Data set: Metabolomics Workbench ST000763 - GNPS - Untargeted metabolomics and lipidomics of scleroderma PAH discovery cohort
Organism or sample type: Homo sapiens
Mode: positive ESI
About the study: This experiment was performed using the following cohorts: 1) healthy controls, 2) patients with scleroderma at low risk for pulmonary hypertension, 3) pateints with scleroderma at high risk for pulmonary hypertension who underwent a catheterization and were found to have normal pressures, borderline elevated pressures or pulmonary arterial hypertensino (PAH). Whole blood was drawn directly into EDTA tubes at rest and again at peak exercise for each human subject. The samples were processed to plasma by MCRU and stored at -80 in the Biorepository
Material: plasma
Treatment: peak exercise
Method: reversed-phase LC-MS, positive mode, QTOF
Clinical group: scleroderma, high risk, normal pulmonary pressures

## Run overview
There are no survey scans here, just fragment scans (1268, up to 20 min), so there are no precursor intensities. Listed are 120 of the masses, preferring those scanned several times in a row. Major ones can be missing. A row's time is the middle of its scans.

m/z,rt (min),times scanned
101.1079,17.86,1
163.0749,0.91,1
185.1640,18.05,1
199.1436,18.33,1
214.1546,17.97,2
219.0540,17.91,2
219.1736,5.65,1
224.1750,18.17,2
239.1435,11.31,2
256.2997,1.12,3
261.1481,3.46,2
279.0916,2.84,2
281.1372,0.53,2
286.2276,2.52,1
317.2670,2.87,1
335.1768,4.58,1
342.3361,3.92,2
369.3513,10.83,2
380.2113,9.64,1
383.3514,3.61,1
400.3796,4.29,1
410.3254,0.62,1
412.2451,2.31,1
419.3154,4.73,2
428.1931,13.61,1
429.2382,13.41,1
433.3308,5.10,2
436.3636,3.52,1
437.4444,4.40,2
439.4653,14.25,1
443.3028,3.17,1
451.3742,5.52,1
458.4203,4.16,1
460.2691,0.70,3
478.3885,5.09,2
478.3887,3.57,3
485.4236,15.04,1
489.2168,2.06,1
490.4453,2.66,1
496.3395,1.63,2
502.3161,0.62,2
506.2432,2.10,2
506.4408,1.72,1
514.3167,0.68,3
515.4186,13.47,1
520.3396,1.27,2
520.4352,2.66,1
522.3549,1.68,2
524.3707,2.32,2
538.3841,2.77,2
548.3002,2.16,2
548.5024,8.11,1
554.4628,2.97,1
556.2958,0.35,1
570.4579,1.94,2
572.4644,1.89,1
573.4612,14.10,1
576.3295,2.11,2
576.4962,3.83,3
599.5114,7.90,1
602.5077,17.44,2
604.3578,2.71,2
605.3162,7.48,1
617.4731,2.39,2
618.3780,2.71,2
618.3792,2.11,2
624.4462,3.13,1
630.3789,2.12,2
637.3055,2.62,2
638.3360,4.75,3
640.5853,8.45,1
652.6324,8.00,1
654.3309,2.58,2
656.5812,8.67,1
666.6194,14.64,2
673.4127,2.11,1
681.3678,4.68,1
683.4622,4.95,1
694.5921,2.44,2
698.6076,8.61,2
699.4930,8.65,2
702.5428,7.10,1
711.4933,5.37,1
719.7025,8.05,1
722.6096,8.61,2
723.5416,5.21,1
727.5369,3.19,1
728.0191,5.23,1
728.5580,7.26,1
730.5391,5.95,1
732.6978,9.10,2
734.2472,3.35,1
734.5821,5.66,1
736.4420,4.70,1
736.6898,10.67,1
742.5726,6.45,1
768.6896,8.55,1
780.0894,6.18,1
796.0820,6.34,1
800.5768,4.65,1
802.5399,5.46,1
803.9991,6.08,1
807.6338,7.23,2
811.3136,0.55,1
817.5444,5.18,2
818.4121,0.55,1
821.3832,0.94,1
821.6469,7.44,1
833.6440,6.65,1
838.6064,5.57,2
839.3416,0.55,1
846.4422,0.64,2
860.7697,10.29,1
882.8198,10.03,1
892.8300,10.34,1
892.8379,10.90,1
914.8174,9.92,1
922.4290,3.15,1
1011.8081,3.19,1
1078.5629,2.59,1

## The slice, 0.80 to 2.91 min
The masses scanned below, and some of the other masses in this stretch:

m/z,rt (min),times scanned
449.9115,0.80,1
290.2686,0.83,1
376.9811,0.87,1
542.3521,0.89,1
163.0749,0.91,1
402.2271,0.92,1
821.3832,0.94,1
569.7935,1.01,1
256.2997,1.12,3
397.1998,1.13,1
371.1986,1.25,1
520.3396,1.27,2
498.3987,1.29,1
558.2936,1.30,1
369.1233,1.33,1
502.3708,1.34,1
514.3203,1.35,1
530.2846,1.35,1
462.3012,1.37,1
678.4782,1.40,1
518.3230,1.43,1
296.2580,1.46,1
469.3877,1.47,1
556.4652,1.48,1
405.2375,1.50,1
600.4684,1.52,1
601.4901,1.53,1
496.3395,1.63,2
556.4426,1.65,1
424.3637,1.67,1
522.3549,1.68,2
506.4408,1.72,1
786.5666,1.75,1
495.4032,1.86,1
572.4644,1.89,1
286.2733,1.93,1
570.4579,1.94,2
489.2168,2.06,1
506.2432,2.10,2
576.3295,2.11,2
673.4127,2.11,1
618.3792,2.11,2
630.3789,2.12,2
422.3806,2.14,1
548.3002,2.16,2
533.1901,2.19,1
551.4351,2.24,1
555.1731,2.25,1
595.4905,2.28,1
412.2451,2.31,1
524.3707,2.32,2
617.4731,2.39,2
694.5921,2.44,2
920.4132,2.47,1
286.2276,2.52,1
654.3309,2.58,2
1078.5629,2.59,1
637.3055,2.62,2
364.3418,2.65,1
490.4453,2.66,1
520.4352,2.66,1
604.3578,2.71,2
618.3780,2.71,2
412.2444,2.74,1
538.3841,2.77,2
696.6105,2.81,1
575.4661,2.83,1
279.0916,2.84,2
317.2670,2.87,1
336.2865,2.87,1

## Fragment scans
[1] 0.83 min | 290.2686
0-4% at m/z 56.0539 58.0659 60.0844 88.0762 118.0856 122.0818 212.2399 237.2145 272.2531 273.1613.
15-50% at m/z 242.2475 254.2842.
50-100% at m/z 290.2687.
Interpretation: Ion formula probably C16H36NO3+.
Annotated peaks: 88.0762 C4H10NO+; 118.0856 C5H12NO2+; 122.0818 C4H12NO3+; 242.2475 C15H32NO+ loss of CH4O2; 290.2687 C16H36NO3+ precursor

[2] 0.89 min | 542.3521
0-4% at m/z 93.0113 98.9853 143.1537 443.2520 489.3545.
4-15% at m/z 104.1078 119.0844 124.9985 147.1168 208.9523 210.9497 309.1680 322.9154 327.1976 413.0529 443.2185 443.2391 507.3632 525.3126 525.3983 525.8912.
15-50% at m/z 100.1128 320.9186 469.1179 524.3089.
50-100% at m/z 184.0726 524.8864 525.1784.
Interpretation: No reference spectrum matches. No confident formula. Low-mass fragments fit 147.1168 C11H15+, 104.1078 C5H14NO+, 100.1128 C6H14N+.

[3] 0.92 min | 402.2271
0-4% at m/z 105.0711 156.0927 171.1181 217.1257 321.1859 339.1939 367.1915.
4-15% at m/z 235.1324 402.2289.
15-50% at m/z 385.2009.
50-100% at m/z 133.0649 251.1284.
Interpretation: Ion formula probably C23H32NO5+.
Annotated peaks: 133.0649 C9H9O+; 235.1324 C14H19O3+; 251.1284 C14H19O4+; 385.2009 C23H29O5+ loss of NH3; 402.2289 C23H32NO5+ precursor

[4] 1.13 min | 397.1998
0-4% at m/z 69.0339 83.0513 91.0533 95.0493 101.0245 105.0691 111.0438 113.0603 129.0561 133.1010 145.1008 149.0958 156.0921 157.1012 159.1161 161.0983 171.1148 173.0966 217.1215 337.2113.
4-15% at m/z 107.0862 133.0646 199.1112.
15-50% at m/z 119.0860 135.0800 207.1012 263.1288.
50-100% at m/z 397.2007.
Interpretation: Ion formula probably C24H29O5+.
Annotated peaks: 95.0493 C6H7O+; 101.0245 C4H5O3+; 105.0691 C8H9+; 107.0862 C8H11+; 111.0438 C6H7O2+; 113.0603 C6H9O2+; 119.0860 C9H11+; 133.0646 C9H9O+; 133.1010 C10H13+; 135.0800 C9H11O+; 145.1008 C11H13+; 149.0958 C10H13O+; 157.1012 C12H13+; 159.1161 C12H15+; 173.0966 C12H13O+; 199.1112 C14H15O+; 207.1012 C12H15O3+; 217.1215 C14H17O2+; 263.1288 C15H19O4+; 397.2007 C24H29O5+ precursor
Possible structures for C24H30O6 [M+H-H2O]+ (probability): Dimethyldibenzylidene sorbitol, Cc1ccc(C2OC3COC(c4ccc(C)c(C)c4)OC3C(C(O)CO)O2)cc1C (0.10); Cc1cc(C)cc(C2OC3COC(c4cc(C)cc(C)c4)OC3C(C(O)CO)O2)c1 (0.03); other (0.87)

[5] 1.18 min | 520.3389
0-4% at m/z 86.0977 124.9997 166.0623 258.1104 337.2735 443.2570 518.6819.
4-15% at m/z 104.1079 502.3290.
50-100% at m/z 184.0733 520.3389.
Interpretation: Fragments are those of a lysophosphatidylcholine. Mass fits LPC 18:2, C26H50NO7P, as [M+H]+. The chain is known only by its carbons and double bonds.
Annotated peaks: 104.1079 C5H14NO+; 124.9997 C2H6O4P+; 184.0733 C5H15NO4P+; 502.3290 C26H49NO6P+ loss of H2O; 520.3389 C26H51NO7P+ precursor

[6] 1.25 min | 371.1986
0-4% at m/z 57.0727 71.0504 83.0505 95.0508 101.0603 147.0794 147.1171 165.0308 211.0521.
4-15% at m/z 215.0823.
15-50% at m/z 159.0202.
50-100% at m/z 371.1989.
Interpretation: Likely metal adduct ion.

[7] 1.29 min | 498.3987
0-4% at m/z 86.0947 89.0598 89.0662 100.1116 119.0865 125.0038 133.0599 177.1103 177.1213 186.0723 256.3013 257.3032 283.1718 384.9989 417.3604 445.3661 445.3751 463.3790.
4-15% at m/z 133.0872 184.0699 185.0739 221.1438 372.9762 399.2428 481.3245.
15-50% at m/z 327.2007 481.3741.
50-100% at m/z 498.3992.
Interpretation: Ion formula probably C25H56NO8+. Class: Organooxygen compounds. A better scan would help confirm this.
Annotated peaks: 89.0598 C4H9O2+; 256.3013 C17H38N+; 327.2007 C14H31O8+; 417.3604 C24H49O5+; 481.3741 C25H53O8+ loss of NH3; 498.3992 C25H56NO8+ precursor
Possible structures for C25H52O8 [M+NH4]+ (probability): CCCCCCCCCC(C)OCCOCCOCCOCCOCCOCCOCCO (in silico) (0.08); CCCCCCCCCCCOCCOCCOCCOCCOCCOCCOCCO (0.07); other (0.85)

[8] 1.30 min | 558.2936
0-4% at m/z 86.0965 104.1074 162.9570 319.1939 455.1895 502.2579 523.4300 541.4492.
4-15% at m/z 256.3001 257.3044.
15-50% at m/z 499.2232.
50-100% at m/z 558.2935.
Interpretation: Elutes with scan 5, and the two masses fit one molecule, C26H50NO7P, as [M+H]+ there and [M+K]+ here. Tentatively the lipid LPC 18:2 (C26H50NO7P, [M+K]+). This ion alone may not settle the call.
Annotated peaks: 86.0965 C5H12N+; 104.1074 C5H14NO+; 256.3001 C17H38N+; 499.2232 C23H41KO7P+ loss of C3H9N; 558.2935 C26H50KNO7P+ precursor

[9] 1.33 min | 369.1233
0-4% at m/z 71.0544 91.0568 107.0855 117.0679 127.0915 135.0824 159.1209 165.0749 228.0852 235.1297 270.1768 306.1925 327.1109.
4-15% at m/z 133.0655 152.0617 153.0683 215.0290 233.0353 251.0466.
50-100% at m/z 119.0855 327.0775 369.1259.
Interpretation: Likely formula C21H21O4P ([M+H]+, ion C21H22O4P+).
Annotated peaks: 119.0855 C9H11+; 133.0655 C9H9O+; 153.0683 C5H14O3P+; 233.0353 C12H10O3P+; 251.0466 C12H12O4P+; 327.0775 C18H16O4P+ loss of C3H6; 369.1259 C21H22O4P+ precursor

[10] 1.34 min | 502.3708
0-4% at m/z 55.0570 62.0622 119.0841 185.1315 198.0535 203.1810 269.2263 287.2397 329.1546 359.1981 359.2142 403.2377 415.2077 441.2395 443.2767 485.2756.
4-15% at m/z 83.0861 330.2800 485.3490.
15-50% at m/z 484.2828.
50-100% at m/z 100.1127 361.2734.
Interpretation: Ion formula probably C27H52NO7+. A better scan would help confirm this.
Annotated peaks: 83.0861 C6H11+; 485.3490 C27H49O7+ loss of NH3

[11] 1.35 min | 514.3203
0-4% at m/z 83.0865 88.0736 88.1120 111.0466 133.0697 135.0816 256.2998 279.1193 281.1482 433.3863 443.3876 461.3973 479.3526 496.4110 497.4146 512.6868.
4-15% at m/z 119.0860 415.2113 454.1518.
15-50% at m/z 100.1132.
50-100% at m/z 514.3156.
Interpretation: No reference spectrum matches. No confident formula. Low-mass fragments fit 135.0816 C9H11O+, 119.0860 C9H11+, 83.0865 C6H11+.

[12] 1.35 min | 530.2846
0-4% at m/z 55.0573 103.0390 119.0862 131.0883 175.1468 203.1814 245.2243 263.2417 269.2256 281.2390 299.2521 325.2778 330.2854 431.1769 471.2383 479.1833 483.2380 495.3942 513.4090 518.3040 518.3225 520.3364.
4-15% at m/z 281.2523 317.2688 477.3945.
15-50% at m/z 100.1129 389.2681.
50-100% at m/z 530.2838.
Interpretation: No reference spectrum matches. No confident formula. Losses from the precursor: C2H8NO4P to 389.2681. Low-mass fragments fit 100.1129 C6H14N+.

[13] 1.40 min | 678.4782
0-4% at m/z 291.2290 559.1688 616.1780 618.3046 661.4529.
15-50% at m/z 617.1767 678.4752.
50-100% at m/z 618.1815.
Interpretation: Ion formula probably C35H68NO11+. Much of the strong signal is not assigned to this ion.

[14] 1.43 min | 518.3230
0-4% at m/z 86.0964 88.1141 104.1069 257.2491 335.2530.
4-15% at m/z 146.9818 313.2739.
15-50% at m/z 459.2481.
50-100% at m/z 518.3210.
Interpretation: Tentatively the lipid LPC 16:0 (C24H50NO7P, [M+Na]+).
Annotated peaks: 146.9818 C2H5NaO4P+; 313.2739 C19H37O3+; 459.2481 C21H41NaO7P+ loss of C3H9N; 518.3210 C24H50NNaO7P+ precursor

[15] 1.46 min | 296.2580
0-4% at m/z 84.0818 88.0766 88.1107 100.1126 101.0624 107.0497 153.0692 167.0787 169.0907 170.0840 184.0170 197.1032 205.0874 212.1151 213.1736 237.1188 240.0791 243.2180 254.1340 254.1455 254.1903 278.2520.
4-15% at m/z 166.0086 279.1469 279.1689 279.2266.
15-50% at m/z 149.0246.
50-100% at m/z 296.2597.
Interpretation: Ion formula probably C18H34NO2+.

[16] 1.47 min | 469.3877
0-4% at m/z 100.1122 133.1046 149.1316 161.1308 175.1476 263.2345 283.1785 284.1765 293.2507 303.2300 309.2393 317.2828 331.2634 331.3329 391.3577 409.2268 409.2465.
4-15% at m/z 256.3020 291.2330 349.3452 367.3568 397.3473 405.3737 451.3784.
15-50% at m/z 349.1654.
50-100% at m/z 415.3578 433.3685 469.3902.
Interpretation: Likely formula C28H52O5 ([M+H]+, ion C28H53O5+).
Annotated peaks: 349.3452 C24H45O+; 367.3568 C24H47O2+; 397.3473 C28H45O+; 405.3737 C27H49O2+ loss of CH2O2 + H2O; 415.3578 C28H47O2+ loss of 3 H2O; 433.3685 C28H49O3+ loss of 2 H2O; 451.3784 C28H51O4+ loss of H2O; 469.3902 C28H53O5+ precursor

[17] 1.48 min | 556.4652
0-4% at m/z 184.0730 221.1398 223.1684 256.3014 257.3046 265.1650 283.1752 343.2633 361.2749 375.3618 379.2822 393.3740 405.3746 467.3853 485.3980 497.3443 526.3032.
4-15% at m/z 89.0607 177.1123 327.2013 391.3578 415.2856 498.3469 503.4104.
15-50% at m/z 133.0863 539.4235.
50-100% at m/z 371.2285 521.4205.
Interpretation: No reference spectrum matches. No confident formula. Low-mass fragments fit 133.0863 C6H13O3+, 89.0607 C4H9O2+. Often a marker: 133.0863 (polyethylene glycol unit); isomers are possible.

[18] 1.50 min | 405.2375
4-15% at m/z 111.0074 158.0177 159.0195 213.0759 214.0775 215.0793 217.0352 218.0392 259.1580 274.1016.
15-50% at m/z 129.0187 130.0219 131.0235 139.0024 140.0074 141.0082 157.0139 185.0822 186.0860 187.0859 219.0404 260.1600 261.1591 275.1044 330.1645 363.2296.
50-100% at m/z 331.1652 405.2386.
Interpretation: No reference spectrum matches. Formula candidates: C22H33N2O5+, score 0.27. Low-mass fragments fit 157.0139 C6H5O5+, 111.0074 C5H3O3+.

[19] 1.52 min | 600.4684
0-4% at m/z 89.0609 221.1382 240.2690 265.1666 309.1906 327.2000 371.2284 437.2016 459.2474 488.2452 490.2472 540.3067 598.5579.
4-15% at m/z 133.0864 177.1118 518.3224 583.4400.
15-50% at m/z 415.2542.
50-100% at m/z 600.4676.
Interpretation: [M+NH4]+ of C30H62O10; a weak lead is Polidocanol, CCCCCCCCCCCCOCCOCCOCCOCCOCCOCCOCCOCCOCCO or something close to it.
Annotated peaks: 133.0864 C6H13O3+; 177.1118 C8H17O4+; 221.1382 C10H21O5+; 371.2284 C16H35O9+; 415.2542 C18H39O10+; 583.4400 C30H63O10+ loss of NH3; 600.4676 C30H66NO10+ precursor

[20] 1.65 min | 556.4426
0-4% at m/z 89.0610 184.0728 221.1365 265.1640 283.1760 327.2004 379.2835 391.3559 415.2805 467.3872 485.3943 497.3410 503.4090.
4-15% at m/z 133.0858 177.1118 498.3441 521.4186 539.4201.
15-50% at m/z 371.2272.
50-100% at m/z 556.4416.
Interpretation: [M+NH4]+ of C28H58O9; a weak lead is Octaethylene glycol monododecyl ether, CCCCCCCCCCCCOCCOCCOCCOCCOCCOCCOCCOCCO or something close to it.
Annotated peaks: 133.0858 C6H13O3+; 177.1118 C8H17O4+; 327.2004 C14H31O8+; 371.2272 C16H35O9+; 556.4416 C28H62NO9+ precursor

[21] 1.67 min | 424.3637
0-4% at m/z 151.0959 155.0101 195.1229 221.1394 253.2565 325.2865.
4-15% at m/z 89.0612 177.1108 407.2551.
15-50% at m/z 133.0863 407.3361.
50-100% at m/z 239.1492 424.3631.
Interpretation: [M+NH4]+ of C22H46O6; probably Laureth-5, CCCCCCCCCCCCOCCOCCOCCOCCOCCO or a near isomer.
Annotated peaks: 239.1492 C10H23O6+; 407.3361 C22H47O6+ loss of NH3; 424.3631 C22H50NO6+ precursor

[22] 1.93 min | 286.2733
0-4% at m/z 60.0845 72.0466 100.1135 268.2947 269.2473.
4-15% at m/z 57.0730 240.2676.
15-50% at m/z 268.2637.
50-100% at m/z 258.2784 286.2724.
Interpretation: Likely formula C17H35NO2 ([M+H]+, ion C17H36NO2+).
Annotated peaks: 258.2784 C16H36NO+ loss of CO; 268.2637 C17H34NO+ loss of H2O; 286.2724 C17H36NO2+ precursor

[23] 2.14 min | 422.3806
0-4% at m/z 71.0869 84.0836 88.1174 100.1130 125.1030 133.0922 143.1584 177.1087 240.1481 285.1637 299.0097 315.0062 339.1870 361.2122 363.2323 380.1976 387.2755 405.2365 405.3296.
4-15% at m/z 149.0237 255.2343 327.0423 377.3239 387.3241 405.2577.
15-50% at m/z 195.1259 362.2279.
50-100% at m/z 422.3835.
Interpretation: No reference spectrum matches. No confident formula. Losses from the precursor: C2H7N to 377.3239. Low-mass fragments fit 100.1130 C6H14N+.

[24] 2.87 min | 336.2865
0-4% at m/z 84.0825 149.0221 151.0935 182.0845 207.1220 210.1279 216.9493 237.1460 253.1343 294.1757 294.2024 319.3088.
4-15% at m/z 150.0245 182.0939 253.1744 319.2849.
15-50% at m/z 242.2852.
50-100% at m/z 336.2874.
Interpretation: Ion formula probably C19H39NNaO2+. This ion alone may not settle the call.
Annotated peaks: 242.2852 C16H36N+ loss of C3H3NaO2; 336.2874 C19H39NNaO2+ precursor

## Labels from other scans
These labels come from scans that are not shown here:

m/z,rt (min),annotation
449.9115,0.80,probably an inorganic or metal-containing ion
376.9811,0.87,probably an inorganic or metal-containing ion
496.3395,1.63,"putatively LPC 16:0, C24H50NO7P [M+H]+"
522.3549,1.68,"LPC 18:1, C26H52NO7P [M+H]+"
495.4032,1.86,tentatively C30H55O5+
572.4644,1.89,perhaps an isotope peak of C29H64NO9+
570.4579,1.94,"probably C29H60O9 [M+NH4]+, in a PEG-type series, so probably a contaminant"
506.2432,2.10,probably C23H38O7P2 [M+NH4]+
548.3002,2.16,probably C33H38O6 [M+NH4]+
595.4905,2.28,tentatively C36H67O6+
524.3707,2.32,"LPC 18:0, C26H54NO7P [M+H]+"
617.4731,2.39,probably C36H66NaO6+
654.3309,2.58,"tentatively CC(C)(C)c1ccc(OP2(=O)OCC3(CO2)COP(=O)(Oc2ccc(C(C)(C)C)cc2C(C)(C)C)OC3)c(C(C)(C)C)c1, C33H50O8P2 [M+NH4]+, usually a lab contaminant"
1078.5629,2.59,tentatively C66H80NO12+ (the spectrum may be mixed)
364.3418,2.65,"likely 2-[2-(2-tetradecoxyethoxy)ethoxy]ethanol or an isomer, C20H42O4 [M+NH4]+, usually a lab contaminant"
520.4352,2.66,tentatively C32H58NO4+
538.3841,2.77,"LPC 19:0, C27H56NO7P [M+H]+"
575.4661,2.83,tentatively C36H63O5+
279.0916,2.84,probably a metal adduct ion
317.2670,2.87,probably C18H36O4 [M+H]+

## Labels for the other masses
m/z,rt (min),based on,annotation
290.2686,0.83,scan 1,tentatively C16H36NO3+
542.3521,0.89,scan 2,unknown
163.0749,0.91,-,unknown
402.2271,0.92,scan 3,tentatively C23H32NO5+
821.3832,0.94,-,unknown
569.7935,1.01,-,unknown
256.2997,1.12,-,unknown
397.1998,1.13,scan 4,tentatively C24H29O5+
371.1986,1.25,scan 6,probably a metal adduct ion
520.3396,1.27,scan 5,"LPC 18:2, C26H50NO7P [M+H]+"
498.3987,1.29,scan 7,tentatively C25H56NO8+
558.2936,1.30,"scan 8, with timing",probably [M+K]+ of the molecule that gives 520.3396 (LPC 18:2)
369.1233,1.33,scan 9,probably C21H21O4P [M+H]+
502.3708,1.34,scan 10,tentatively C27H52NO7+
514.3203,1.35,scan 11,unknown
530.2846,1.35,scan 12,unknown
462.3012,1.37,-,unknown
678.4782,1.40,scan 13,tentatively C35H68NO11+ (the spectrum may be mixed)
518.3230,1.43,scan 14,"tentatively LPC 16:0, C24H50NO7P [M+Na]+"
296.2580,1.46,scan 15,tentatively C18H34NO2+
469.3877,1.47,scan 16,probably C28H52O5 [M+H]+
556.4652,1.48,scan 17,unknown
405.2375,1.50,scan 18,unknown
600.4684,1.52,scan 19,"tentatively Polidocanol or an isomer, C30H62O10 [M+NH4]+, usually a lab contaminant"
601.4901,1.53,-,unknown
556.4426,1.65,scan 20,"tentatively Octaethylene glycol monododecyl ether or an isomer, C28H58O9 [M+NH4]+, usually a lab contaminant"
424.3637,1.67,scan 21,"likely Laureth-5 or an isomer, C22H46O6 [M+NH4]+, usually a lab contaminant"
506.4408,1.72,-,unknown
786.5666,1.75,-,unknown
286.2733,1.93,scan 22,probably C17H35NO2 [M+H]+
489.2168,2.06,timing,probably [M+H]+ of the molecule that gives 506.2432 (C23H38O7P2)
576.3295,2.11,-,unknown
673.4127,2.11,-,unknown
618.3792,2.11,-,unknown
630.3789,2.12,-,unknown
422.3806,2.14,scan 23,unknown
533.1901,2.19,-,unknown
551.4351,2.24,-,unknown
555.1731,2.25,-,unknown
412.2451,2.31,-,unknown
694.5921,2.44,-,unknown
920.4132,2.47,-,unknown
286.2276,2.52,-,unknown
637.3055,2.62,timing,"probably [M+H]+ of the molecule that gives 654.3309 (C33H50O8P2), usually a lab contaminant"
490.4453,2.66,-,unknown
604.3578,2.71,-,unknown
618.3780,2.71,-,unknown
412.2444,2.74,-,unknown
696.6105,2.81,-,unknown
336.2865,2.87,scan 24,tentatively C19H39NNaO2+

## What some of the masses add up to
- At 1.27 min, 2 masses probably come from one molecule, LPC 18:2 (C26H50NO7P): 520.3396 [M+H]+ and 558.2936 [M+K]+.
- At 2.10 min, 2 masses probably come from one molecule, C23H38O7P2: 506.2432 [M+NH4]+ and 489.2168 [M+H]+.
- At 2.58 min, 2 masses probably come from one molecule, tentatively CC(C)(C)c1ccc(OP2(=O)OCC3(CO2)COP(=O)(Oc2ccc(C(C)(C)C)cc2C(C)(C)C)OC3)c(C(C)(C)C)c1 (C33H50O8P2), usually a lab contaminant: 654.3309 [M+NH4]+ and 637.3055 [M+H]+.